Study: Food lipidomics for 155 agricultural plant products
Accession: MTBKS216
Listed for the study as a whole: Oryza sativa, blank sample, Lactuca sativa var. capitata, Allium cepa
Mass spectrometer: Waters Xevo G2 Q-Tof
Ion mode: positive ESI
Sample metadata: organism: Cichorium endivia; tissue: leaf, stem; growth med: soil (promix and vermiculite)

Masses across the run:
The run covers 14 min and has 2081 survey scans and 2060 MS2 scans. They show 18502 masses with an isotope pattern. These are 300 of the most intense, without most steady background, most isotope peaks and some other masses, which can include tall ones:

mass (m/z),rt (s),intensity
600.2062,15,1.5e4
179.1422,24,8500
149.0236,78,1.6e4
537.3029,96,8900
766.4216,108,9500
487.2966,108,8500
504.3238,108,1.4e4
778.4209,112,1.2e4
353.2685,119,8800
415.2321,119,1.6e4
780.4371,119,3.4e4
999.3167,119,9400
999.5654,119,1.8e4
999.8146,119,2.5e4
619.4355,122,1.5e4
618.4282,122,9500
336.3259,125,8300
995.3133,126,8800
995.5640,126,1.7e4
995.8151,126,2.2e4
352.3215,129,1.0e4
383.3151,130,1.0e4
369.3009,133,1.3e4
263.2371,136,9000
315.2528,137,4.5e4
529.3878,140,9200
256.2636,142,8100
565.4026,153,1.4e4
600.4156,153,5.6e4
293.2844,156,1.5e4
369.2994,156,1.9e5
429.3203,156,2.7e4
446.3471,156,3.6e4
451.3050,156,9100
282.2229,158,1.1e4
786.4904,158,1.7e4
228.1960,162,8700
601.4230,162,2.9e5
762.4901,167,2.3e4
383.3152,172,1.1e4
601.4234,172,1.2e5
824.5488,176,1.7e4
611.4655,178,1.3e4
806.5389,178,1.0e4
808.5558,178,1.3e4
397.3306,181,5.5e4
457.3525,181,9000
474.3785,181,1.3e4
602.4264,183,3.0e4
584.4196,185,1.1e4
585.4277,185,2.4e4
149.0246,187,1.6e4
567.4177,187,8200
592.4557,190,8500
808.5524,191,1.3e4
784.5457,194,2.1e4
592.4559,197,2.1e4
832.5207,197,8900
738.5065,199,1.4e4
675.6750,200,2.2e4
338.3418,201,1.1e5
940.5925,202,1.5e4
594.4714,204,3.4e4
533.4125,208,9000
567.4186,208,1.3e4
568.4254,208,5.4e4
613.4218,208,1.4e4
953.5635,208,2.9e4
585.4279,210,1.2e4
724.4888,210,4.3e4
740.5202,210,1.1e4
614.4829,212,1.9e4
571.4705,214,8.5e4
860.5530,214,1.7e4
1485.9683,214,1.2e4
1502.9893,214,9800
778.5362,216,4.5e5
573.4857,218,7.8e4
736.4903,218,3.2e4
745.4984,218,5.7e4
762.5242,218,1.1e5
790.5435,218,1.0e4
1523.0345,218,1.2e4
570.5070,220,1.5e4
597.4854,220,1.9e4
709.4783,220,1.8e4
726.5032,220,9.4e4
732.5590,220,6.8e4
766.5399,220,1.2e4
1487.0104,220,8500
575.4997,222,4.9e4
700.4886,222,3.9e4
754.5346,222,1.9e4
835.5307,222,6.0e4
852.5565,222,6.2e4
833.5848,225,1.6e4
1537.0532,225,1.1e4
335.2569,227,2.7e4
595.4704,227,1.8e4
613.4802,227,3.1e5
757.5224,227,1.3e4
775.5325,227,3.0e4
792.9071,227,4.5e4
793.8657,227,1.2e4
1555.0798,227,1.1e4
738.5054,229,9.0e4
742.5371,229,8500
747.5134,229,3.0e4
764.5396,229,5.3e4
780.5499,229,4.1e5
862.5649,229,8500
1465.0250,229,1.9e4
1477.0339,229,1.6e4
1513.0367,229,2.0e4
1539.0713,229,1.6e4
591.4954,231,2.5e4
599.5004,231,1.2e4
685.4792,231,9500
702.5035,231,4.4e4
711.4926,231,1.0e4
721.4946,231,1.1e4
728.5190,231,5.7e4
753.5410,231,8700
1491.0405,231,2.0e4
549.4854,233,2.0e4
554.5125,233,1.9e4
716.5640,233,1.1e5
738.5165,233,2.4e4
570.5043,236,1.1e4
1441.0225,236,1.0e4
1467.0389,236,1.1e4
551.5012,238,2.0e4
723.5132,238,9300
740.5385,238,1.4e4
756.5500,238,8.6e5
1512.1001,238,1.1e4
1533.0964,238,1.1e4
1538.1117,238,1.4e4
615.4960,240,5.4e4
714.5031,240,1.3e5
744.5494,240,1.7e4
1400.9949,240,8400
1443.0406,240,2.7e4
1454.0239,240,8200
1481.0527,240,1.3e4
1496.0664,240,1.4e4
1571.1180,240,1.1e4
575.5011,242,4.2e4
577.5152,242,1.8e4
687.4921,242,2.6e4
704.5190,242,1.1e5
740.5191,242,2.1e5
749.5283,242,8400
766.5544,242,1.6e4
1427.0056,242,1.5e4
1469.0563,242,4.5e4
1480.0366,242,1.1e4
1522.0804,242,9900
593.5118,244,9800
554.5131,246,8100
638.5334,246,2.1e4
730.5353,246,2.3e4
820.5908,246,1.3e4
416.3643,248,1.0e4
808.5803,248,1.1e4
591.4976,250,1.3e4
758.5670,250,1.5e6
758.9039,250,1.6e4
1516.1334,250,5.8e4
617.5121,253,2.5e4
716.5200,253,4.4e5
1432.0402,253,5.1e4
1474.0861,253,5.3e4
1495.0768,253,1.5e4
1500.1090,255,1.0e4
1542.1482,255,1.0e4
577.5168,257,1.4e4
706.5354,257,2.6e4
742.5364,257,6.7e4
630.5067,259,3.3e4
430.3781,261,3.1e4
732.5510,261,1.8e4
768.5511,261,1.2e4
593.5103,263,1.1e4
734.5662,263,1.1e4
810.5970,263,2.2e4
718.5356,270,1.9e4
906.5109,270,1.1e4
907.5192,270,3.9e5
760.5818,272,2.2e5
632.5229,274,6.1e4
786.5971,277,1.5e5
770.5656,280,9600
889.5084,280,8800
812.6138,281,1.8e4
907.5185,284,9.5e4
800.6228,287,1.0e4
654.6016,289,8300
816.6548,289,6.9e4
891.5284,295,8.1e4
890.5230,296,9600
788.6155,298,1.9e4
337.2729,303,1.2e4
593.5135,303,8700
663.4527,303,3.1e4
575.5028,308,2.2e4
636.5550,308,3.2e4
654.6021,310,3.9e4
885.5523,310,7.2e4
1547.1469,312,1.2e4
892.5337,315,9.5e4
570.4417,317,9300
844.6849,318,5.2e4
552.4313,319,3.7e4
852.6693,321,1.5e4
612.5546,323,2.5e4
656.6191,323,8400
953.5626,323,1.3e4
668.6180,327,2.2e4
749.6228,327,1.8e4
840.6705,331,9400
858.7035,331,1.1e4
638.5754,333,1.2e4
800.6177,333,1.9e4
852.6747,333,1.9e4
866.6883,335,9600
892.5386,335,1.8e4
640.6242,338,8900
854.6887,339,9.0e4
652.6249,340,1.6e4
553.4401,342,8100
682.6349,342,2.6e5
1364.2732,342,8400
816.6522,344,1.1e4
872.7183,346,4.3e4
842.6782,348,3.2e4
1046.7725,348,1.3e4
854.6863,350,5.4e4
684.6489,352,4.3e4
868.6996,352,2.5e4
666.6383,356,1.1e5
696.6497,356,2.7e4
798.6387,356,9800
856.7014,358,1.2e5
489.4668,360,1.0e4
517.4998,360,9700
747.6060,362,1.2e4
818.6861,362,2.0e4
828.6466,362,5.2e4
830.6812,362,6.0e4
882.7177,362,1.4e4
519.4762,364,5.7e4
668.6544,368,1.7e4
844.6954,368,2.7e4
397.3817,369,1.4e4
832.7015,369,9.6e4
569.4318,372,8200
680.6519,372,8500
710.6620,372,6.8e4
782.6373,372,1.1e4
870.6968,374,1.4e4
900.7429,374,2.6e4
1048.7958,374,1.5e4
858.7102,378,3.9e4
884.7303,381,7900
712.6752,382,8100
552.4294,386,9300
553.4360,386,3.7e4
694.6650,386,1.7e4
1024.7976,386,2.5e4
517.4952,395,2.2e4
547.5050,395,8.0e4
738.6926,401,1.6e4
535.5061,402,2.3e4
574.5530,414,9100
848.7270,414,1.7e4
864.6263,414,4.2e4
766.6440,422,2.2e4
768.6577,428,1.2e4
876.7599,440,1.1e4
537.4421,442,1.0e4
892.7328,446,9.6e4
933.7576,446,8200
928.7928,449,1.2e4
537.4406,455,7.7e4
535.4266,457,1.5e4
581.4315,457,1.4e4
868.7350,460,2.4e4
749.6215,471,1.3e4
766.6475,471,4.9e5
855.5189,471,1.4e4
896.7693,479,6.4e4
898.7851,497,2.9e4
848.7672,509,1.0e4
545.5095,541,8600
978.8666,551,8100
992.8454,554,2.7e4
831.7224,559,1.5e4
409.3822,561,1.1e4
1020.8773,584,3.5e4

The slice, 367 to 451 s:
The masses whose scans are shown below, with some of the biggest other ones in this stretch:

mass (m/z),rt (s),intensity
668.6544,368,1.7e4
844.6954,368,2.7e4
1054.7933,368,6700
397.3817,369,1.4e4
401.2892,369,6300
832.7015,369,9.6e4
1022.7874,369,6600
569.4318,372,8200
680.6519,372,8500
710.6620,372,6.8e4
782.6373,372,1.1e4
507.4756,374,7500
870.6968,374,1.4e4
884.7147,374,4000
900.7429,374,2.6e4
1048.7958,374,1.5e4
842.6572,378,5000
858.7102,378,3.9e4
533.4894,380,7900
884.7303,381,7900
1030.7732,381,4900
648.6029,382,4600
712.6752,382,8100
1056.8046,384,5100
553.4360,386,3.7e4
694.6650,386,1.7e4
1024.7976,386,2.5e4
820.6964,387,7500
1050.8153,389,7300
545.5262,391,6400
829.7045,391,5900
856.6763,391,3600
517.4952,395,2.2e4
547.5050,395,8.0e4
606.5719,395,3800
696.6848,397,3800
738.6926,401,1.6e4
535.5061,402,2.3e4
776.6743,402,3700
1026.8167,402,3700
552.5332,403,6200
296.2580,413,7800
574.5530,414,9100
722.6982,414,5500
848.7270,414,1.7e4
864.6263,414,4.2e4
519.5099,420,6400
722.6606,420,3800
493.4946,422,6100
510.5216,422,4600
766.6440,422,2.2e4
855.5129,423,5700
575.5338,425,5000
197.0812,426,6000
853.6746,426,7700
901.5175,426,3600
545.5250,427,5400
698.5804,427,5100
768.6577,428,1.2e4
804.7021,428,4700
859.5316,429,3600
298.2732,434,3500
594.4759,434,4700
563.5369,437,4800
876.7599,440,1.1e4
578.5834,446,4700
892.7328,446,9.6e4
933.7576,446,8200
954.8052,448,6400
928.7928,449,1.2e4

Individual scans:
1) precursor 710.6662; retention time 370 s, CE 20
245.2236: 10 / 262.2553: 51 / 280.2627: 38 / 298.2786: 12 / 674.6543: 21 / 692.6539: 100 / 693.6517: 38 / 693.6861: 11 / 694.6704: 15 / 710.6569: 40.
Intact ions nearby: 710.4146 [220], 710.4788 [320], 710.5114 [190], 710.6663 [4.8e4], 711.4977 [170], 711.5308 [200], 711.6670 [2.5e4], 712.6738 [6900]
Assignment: Ion C44H88NO5+, likely [M+H]+ of C44H87NO5; structure open. Estimated probability 0.95. Likely class: Sphingolipids.
Fragment ions: 245.2236 C18H29+ | 262.2553 C18H32N+ | 280.2627 C18H34NO+ | 692.6539 C44H86NO4+ (H2O lost)

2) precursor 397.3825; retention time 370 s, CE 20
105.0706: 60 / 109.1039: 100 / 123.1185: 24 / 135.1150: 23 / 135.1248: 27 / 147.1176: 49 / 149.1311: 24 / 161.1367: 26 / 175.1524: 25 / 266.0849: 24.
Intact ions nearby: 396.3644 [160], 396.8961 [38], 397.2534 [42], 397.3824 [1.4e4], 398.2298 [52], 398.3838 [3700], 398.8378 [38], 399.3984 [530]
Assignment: Best ion formula, uncertain: C29H49+. May be an in-source fragment. Some main peaks are unassigned, so the spectrum may be mixed.

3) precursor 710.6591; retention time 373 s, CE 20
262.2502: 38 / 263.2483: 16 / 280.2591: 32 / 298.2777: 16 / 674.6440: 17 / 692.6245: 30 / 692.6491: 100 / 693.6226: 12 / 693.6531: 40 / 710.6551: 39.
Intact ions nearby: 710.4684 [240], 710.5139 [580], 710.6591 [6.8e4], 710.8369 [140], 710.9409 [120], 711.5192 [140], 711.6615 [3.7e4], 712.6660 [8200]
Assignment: Ion C44H88NO5+, likely [M+H]+ of C44H87NO5; structure open. Estimated probability 0.95. Likely class: Sphingolipids.
Fragment ions: 262.2502 C18H32N+ | 674.6440 C44H84NO3+ (2 H2O lost) | 692.6491 C44H86NO4+ (H2O lost)

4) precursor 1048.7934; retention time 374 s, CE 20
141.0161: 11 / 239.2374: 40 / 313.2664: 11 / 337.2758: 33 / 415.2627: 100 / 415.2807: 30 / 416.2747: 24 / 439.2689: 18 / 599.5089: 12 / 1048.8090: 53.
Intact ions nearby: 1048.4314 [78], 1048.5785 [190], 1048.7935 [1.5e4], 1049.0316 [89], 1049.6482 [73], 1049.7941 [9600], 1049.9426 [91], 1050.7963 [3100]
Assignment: Ion C61H110NO12+, likely [M+NH4]+ of C61H106O12; structure open. A better scan would help confirm this. Estimated probability 0.87.
Possible structures for C61H106O12 [M+NH4]+ (probability): CCCCCC=CCC=CCCCCCCCC(=O)OCC(COC1OC(C(=O)O)C(O)C(O)C1OC(=O)CCCCCCCC=CCC=CCCCCC)OC(=O)CCCCCCCCCCCCCCC, p=12% | CCCCCC=CCC=CCCCCCCCC(=O)OCC(COC1OC(C(=O)O)C(O)C(O)C1OC(=O)CCCCCCCCCCCCCCC)OC(=O)CCCCCCCC=CCC=CCCCCC, p=5% | something else, p=83%
Fragment ions: 239.2374 C16H31O+ | 337.2758 C21H37O3+ | 415.2627 C29H35O2+ | 415.2807 C26H39O4+ | 439.2689 C24H39O7+ | 599.5089 C39H67O4+ | 1048.8090 C61H110NO12+ precursor

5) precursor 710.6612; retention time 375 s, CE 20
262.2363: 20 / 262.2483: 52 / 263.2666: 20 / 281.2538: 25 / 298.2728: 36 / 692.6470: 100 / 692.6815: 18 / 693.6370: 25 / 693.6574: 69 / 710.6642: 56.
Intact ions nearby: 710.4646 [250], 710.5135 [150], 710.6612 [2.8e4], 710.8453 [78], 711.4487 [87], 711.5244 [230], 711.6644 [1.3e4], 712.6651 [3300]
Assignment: Best ion formula, uncertain: C44H88NO5+. A better scan would help confirm this.

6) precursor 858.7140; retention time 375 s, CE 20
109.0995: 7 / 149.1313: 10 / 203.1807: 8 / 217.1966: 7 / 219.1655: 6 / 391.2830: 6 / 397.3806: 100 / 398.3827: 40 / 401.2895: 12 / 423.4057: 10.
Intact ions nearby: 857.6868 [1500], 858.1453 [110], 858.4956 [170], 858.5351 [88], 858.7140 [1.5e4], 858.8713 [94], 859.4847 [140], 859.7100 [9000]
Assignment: Best ion formula, uncertain: C53H96NO7+. Estimated probability 0.85. Likely class: Steroids and steroid derivatives.
Fragment ions: 109.0995 C8H13+ | 149.1313 C11H17+ | 203.1807 C15H23+ | 217.1966 C16H25+ | 391.2830 C24H39O4+ | 397.3806 C29H49+ | 401.2895 C22H41O6+

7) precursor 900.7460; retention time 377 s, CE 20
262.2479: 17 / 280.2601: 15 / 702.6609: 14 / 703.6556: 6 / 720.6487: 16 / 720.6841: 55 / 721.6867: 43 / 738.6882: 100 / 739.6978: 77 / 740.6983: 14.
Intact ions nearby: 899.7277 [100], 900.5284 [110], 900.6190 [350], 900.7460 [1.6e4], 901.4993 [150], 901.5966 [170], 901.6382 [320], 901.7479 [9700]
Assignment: Probably HexCer 46:1;O4, C52H101NO10, as [M+H]+. A better scan would help confirm this. Estimated probability 0.85.
Fragment ions: 702.6609 C42H88NO6+ (C10H14O4 lost) | 703.6556 C46H87O4+ (C6H15NO6 lost) | 720.6487 C45H86NO5+ (C7H16O5 lost) | 720.6841 C46H90NO4+ (C6H12O6 lost) | 721.6867 C50H89O2+ | 739.6978 C50H91O3+

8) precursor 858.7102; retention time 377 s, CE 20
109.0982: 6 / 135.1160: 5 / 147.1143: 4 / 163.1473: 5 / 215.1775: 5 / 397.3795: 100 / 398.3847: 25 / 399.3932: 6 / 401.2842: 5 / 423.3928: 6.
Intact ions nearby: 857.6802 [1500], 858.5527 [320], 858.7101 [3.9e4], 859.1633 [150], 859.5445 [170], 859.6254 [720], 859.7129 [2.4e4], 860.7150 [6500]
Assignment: Tentatively Sitoindoside II, CCCCCCCCC=CCCCCCCCC(=O)OCC1OC(OC2CCC3(C)C(=CCC4C3CCC3(C)C(C(C)CCC(CC)C(C)C)CCC43)C2)C(O)C(O)C1O or a related isomer (C53H92O7, [M+NH4]+). Estimated probability 0.58. Likely class: Steroids and steroid derivatives.
Possible structures for C53H92O7 [M+NH4]+ (probability): Sitoindoside II, CCCCCCCCC=CCCCCCCCC(=O)OCC1OC(OC2CCC3(C)C(=CCC4C3CCC3(C)C(C(C)CCC(CC)C(C)C)CCC43)C2)C(O)C(O)C1O, p=32% | something else, p=68%
Fragment ions: 135.1160 C10H15+ | 163.1473 C12H19+ | 215.1775 C16H23+ | 397.3795 C29H49+ | 401.2842 C29H37O+

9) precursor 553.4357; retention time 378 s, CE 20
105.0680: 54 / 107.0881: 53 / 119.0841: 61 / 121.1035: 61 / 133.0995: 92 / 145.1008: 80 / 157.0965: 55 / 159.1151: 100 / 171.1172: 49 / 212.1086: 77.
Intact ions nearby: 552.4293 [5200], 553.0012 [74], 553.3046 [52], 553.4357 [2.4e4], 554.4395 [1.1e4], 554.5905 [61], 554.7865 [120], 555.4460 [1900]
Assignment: Best ion formula, uncertain: C40H57O+. A better scan would help confirm this. Some main peaks are unassigned, so the spectrum may be mixed.

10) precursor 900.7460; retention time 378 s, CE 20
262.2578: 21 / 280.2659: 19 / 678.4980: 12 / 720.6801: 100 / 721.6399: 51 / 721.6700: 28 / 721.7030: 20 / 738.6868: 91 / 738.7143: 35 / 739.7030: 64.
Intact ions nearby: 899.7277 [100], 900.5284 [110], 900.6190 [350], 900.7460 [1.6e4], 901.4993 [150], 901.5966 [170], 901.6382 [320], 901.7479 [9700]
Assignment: Tentatively the lipid HexCer 46:1;O4 (C52H101NO10, [M+H]+). Estimated probability 0.58.
Fragment ions: 280.2659 C18H34NO+ | 721.6399 C45H85O6+ (C7H17NO4 lost) | 721.6700 C46H89O5+ (C6H13NO5 lost) | 721.7030 C47H93O4+ (C5H9NO6 lost) | 738.7143 C50H92NO2+

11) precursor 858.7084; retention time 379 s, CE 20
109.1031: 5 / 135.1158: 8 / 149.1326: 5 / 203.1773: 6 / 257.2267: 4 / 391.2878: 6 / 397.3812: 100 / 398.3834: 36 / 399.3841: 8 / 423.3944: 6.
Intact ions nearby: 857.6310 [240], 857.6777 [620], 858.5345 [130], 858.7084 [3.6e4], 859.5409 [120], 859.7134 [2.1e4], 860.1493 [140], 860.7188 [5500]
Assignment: Ion C53H96NO7+, likely [M+NH4]+ of C53H92O7; structure open. Estimated probability 0.92. Likely class: Steroids and steroid derivatives. A better scan would help confirm this.
Fragment ions: 135.1158 C10H15+ | 149.1326 C11H17+ | 203.1773 C15H23+ | 257.2267 C19H29+ | 397.3812 C29H49+ | 423.3944 C31H51+

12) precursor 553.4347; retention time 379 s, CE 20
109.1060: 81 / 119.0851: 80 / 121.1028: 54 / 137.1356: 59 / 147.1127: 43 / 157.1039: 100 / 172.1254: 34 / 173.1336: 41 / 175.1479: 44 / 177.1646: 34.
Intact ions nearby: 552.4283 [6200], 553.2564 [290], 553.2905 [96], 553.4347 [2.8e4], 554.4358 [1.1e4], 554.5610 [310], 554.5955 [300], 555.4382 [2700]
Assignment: Best ion formula, uncertain: C40H57O+. A better scan would help confirm this. Some main peaks are unassigned, so the spectrum may be mixed.

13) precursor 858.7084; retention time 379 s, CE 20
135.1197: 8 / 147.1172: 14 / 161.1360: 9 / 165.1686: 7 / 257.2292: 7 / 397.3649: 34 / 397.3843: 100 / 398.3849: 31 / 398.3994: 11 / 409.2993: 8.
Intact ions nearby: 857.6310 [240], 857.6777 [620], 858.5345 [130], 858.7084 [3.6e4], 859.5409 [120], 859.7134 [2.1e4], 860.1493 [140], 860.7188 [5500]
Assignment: Tentatively Sitoindoside II, CCCCCCCCC=CCCCCCCCC(=O)OCC1OC(OC2CCC3(C)C(=CCC4C3CCC3(C)C(C(C)CCC(CC)C(C)C)CCC43)C2)C(O)C(O)C1O or a related isomer (C53H92O7, [M+NH4]+). Estimated probability 0.58. Likely class: Steroids and steroid derivatives.
Possible structures for C53H92O7 [M+NH4]+ (probability): Sitoindoside II, CCCCCCCCC=CCCCCCCCC(=O)OCC1OC(OC2CCC3(C)C(=CCC4C3CCC3(C)C(C(C)CCC(CC)C(C)C)CCC43)C2)C(O)C(O)C1O, p=32% | something else, p=68%
Fragment ions: 147.1172 C11H15+ | 257.2292 C19H29+ | 397.3649 C25H49O3+ | 397.3843 C29H49+ | 398.3994 C25H52NO2+

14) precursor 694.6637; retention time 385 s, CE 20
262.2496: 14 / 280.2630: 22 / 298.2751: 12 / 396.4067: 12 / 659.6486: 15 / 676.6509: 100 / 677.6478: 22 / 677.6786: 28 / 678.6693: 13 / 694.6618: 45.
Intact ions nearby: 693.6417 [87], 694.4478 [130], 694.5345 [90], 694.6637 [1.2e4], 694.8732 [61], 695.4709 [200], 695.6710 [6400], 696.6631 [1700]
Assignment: Best ion formula, uncertain: C44H88NO4+. A better scan would help confirm this.

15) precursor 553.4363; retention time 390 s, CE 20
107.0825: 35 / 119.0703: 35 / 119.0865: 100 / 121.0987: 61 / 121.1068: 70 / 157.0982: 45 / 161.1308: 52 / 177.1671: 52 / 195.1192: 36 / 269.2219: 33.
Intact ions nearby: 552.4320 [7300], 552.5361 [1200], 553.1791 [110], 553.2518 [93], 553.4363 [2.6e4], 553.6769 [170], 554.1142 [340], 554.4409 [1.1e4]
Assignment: Best ion formula, uncertain: C40H57O+. A better scan would help confirm this. Some main peaks are unassigned, so the spectrum may be mixed.

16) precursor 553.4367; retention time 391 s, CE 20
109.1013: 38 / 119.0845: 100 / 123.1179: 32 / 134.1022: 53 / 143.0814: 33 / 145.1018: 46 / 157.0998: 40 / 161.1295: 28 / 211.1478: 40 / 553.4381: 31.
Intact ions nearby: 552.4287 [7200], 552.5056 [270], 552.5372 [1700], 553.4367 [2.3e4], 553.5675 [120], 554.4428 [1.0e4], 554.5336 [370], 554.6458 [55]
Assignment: Best ion formula, uncertain: C40H57O+. A better scan would help confirm this. Some main peaks are unassigned, so the spectrum may be mixed.

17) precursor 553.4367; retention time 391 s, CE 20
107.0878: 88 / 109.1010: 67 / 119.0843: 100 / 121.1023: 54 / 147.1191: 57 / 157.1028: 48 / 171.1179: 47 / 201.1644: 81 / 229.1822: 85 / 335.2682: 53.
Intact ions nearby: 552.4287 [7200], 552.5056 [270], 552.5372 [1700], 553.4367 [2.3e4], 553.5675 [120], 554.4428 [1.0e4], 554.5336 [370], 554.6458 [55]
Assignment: Best ion formula, uncertain: C40H57O+. A better scan would help confirm this. Some main peaks are unassigned, so the spectrum may be mixed.

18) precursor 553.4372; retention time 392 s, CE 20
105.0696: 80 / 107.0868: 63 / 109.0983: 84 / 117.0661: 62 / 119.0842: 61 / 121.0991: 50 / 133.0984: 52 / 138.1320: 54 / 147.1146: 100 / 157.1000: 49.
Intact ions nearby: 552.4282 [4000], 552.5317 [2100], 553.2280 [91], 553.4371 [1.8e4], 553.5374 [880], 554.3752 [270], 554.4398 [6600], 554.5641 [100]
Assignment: Best ion formula, uncertain: C40H57O+. A better scan would help confirm this. Some main peaks are unassigned, so the spectrum may be mixed.

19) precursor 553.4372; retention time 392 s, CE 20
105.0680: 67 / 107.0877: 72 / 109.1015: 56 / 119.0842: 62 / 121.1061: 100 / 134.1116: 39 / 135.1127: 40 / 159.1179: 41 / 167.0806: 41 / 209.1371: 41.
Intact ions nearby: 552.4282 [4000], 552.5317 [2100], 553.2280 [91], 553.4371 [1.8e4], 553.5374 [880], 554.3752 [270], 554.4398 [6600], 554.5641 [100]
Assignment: Best ion formula, uncertain: C40H57O+. A better scan would help confirm this. Some main peaks are unassigned, so the spectrum may be mixed.

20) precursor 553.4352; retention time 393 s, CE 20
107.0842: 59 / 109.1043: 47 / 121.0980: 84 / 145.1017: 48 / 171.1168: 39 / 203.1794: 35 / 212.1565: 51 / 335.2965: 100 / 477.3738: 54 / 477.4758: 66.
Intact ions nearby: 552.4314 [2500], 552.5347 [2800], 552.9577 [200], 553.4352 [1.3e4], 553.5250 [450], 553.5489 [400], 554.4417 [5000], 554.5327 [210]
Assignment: Best ion formula, uncertain: C40H57O+. A better scan would help confirm this. Some main peaks are unassigned, so the spectrum may be mixed.

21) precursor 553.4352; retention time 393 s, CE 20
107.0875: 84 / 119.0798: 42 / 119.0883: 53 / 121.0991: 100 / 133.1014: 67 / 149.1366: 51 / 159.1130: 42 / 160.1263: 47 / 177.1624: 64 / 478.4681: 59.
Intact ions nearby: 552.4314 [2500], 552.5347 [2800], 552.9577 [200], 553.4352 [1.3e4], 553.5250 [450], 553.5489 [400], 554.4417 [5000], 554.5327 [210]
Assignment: Best ion formula, uncertain: C40H57O+. A better scan would help confirm this. Some main peaks are unassigned, so the spectrum may be mixed.

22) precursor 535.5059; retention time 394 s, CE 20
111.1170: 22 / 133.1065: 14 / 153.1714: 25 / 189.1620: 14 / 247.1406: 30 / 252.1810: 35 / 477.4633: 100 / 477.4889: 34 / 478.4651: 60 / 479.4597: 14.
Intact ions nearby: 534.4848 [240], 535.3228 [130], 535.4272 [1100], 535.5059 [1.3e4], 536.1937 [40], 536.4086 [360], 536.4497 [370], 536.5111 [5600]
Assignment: Fragments with one fitting formula: 111.1170 C8H15+. No formula scored well. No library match.

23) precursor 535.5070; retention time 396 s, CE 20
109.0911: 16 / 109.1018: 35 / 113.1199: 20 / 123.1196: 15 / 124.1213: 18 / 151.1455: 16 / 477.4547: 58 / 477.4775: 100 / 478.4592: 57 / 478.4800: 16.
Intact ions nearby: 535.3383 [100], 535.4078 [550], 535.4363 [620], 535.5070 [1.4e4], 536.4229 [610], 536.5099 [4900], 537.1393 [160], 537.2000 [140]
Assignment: Fragments with one fitting formula: 109.1018 C8H13+. No formula scored well. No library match.

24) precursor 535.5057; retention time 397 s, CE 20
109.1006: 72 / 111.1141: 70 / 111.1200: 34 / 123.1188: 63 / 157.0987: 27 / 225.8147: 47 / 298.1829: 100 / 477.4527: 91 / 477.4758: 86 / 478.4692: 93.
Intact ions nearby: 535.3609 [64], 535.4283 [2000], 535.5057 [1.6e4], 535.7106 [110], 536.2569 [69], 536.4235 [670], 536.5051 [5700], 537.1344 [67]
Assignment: No formula scored well. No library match.

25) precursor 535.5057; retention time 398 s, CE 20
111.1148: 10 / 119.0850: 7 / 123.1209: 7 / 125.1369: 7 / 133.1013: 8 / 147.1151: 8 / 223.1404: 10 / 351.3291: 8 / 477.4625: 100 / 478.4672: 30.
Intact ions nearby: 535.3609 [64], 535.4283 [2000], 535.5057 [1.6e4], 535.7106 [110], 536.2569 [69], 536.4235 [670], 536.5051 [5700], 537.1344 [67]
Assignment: Candidate ion formulas, none certain: C35H67O3+, score 0.58. The first would be C35H66O3 as [M+H]+. Assuming C35H67O3+: fragment formulas: 477.4625 C32H61O2+, 351.3291 C23H43O2+, 147.1151 C11H15+, 133.1013 C10H13+, 119.0850 C9H11+. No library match.

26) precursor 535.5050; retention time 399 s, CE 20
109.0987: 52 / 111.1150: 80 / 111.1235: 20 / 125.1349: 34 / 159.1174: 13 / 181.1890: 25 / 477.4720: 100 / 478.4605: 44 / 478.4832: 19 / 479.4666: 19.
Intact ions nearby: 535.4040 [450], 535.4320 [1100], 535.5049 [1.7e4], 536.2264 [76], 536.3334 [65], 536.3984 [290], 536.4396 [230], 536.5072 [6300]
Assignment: Fragments with one fitting formula: 159.1174 C12H15+, 111.1150 C8H15+. No formula scored well. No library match.

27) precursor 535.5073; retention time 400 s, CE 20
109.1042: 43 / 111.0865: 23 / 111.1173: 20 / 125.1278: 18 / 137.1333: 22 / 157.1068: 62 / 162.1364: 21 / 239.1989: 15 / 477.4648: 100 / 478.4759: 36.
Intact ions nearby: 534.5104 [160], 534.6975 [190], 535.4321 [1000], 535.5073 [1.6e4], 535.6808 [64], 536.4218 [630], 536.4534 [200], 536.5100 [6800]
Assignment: Fragments with one fitting formula: 137.1333 C10H17+, 111.1173 C8H15+. No formula scored well. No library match.

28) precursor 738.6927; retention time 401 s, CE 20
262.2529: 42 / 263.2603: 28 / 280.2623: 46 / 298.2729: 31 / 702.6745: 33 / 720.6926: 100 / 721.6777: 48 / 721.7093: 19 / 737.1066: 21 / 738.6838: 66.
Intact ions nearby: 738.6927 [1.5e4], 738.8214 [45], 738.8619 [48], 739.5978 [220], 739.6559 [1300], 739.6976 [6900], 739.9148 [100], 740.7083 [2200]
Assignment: Mass differences fit 2 H2O to 702.6745. Candidate ion formulas, none certain: C46H92NO5+, score 0.61. The first would be C46H88O5 as [M+NH4]+. Assuming C46H92NO5+: fragments: 721.6777 C46H89O5+, 720.6926 C46H90NO4+, 702.6745 C46H88NO3+, 298.2729 C18H36NO2+, 280.2623 C18H34NO+, 262.2529 C18H32N+. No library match.

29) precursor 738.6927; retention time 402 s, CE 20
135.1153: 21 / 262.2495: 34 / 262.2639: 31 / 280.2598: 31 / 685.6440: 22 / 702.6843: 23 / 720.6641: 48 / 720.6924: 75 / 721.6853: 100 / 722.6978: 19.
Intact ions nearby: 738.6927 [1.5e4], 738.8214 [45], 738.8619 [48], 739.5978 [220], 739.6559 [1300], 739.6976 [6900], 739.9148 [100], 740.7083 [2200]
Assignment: Best ion formula, uncertain: C46H92NO5+. A better scan would help confirm this. Estimated probability 0.80.
Fragment ions: 135.1153 C10H15+ | 685.6440 C46H85O3+ (2 H2O + NH3 lost) | 720.6924 C46H90NO4+ (H2O lost)

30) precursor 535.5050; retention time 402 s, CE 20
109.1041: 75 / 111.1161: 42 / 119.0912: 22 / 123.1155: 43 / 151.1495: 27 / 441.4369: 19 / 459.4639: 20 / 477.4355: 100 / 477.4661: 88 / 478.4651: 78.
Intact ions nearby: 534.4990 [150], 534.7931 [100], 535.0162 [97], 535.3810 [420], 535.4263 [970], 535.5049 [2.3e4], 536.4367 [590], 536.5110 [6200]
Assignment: Fragments with one fitting formula: 151.1495 C11H19+, 111.1161 C8H15+. No formula scored well. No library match.

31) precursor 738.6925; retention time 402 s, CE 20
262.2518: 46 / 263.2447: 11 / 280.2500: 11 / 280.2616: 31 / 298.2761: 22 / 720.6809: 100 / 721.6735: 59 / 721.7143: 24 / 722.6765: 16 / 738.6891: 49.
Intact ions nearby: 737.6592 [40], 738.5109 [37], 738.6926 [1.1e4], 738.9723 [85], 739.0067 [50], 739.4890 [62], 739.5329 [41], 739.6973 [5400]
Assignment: Best ion formula, uncertain: C46H92NO5+. Estimated probability 0.57.
Fragment ions: 262.2518 C18H32N+ | 280.2616 C18H34NO+ | 298.2761 C18H36NO2+ | 720.6809 C46H90NO4+ (H2O lost) | 721.6735 C46H89O5+ (NH3 lost) | 738.6891 C46H92NO5+ precursor

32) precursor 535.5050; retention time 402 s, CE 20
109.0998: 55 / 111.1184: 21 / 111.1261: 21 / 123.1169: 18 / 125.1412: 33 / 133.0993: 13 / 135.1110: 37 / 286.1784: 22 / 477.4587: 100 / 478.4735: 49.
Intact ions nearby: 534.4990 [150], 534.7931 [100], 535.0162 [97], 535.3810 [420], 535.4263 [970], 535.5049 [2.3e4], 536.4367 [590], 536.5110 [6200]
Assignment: Fragments with one fitting formula: 135.1110 C5H15N2O2+, 111.1184 C8H15+. No formula scored well. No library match.

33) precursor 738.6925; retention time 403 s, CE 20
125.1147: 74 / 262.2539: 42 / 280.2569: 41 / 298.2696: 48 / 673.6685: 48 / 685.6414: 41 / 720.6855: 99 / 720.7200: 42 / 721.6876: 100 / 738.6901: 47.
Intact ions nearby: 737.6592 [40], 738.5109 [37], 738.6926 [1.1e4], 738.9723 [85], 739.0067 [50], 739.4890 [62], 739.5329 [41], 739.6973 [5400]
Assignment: Tentatively the lipid Cer 46:1;O4 (C46H91NO5, [M+H]+). A better scan would help confirm this. Estimated probability 0.54.
Fragment ions: 262.2539 C18H32N+ | 720.6855 C46H90NO4+ (H2O lost) | 738.6901 C46H92NO5+ precursor

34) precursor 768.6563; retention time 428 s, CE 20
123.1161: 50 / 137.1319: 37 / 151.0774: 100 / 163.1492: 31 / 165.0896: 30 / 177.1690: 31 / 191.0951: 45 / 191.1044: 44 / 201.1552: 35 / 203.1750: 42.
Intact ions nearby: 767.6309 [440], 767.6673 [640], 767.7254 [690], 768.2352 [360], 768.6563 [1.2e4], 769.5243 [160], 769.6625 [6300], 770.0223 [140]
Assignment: Best ion formula, uncertain: C53H86NO2+. A better scan would help confirm this. Some main peaks are unassigned, so the spectrum may be mixed.

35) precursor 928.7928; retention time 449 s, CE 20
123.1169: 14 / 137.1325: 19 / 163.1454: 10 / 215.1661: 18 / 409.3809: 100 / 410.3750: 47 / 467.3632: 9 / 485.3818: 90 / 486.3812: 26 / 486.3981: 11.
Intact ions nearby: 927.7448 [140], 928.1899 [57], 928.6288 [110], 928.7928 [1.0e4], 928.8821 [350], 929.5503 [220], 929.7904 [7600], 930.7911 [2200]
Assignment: Best ion formula, uncertain: C58H106NO7+. A better scan would help confirm this. Estimated probability 0.73.
Fragment ions: 123.1169 C9H15+ | 137.1325 C10H17+ | 215.1661 C12H23O3+ | 409.3809 C30H49+ | 467.3632 C35H47+ | 486.3812 C27H52NO6+ | 486.3981 C31H52NO3+

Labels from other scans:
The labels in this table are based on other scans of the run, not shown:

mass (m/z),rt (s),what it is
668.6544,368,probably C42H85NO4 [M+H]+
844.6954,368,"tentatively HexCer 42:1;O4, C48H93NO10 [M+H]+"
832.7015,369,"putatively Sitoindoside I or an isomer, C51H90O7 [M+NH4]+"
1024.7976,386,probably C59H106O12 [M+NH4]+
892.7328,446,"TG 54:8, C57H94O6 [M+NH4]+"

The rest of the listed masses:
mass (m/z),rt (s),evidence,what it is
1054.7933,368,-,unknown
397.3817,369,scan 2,tentatively C29H49+ (the spectrum may be mixed)
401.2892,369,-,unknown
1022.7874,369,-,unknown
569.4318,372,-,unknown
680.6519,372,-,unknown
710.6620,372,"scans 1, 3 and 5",probably C44H87NO5 [M+H]+
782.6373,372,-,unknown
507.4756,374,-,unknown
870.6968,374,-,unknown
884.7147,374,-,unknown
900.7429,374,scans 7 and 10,"likely HexCer 46:1;O4, C52H101NO10 [M+H]+"
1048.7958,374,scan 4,probably C61H106O12 [M+NH4]+
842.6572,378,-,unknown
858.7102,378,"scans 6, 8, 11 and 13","tentatively Sitoindoside II or an isomer, C53H92O7 [M+NH4]+"
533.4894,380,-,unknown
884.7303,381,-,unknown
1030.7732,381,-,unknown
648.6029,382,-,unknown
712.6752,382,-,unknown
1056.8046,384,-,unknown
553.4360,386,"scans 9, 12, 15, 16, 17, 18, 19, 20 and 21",tentatively C40H57O+ (the spectrum may be mixed)
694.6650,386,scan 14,tentatively C44H88NO4+
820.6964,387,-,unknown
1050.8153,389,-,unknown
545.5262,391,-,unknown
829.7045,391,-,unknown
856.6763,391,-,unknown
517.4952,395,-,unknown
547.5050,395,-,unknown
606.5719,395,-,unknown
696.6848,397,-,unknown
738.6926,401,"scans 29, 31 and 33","tentatively Cer 46:1;O4, C46H91NO5 [M+H]+"
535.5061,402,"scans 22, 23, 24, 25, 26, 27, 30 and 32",unknown
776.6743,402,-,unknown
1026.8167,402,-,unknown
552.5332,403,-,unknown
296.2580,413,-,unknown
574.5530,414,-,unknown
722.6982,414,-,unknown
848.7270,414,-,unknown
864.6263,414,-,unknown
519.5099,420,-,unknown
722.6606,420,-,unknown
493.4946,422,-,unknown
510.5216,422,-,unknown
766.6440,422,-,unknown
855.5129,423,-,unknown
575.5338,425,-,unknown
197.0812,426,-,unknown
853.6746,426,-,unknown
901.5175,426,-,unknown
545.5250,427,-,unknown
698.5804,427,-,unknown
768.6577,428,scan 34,tentatively C53H86NO2+ (the spectrum may be mixed)
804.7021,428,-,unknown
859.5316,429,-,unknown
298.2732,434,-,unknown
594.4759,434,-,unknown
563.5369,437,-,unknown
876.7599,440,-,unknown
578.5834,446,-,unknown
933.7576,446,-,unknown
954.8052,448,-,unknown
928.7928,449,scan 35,tentatively C58H106NO7+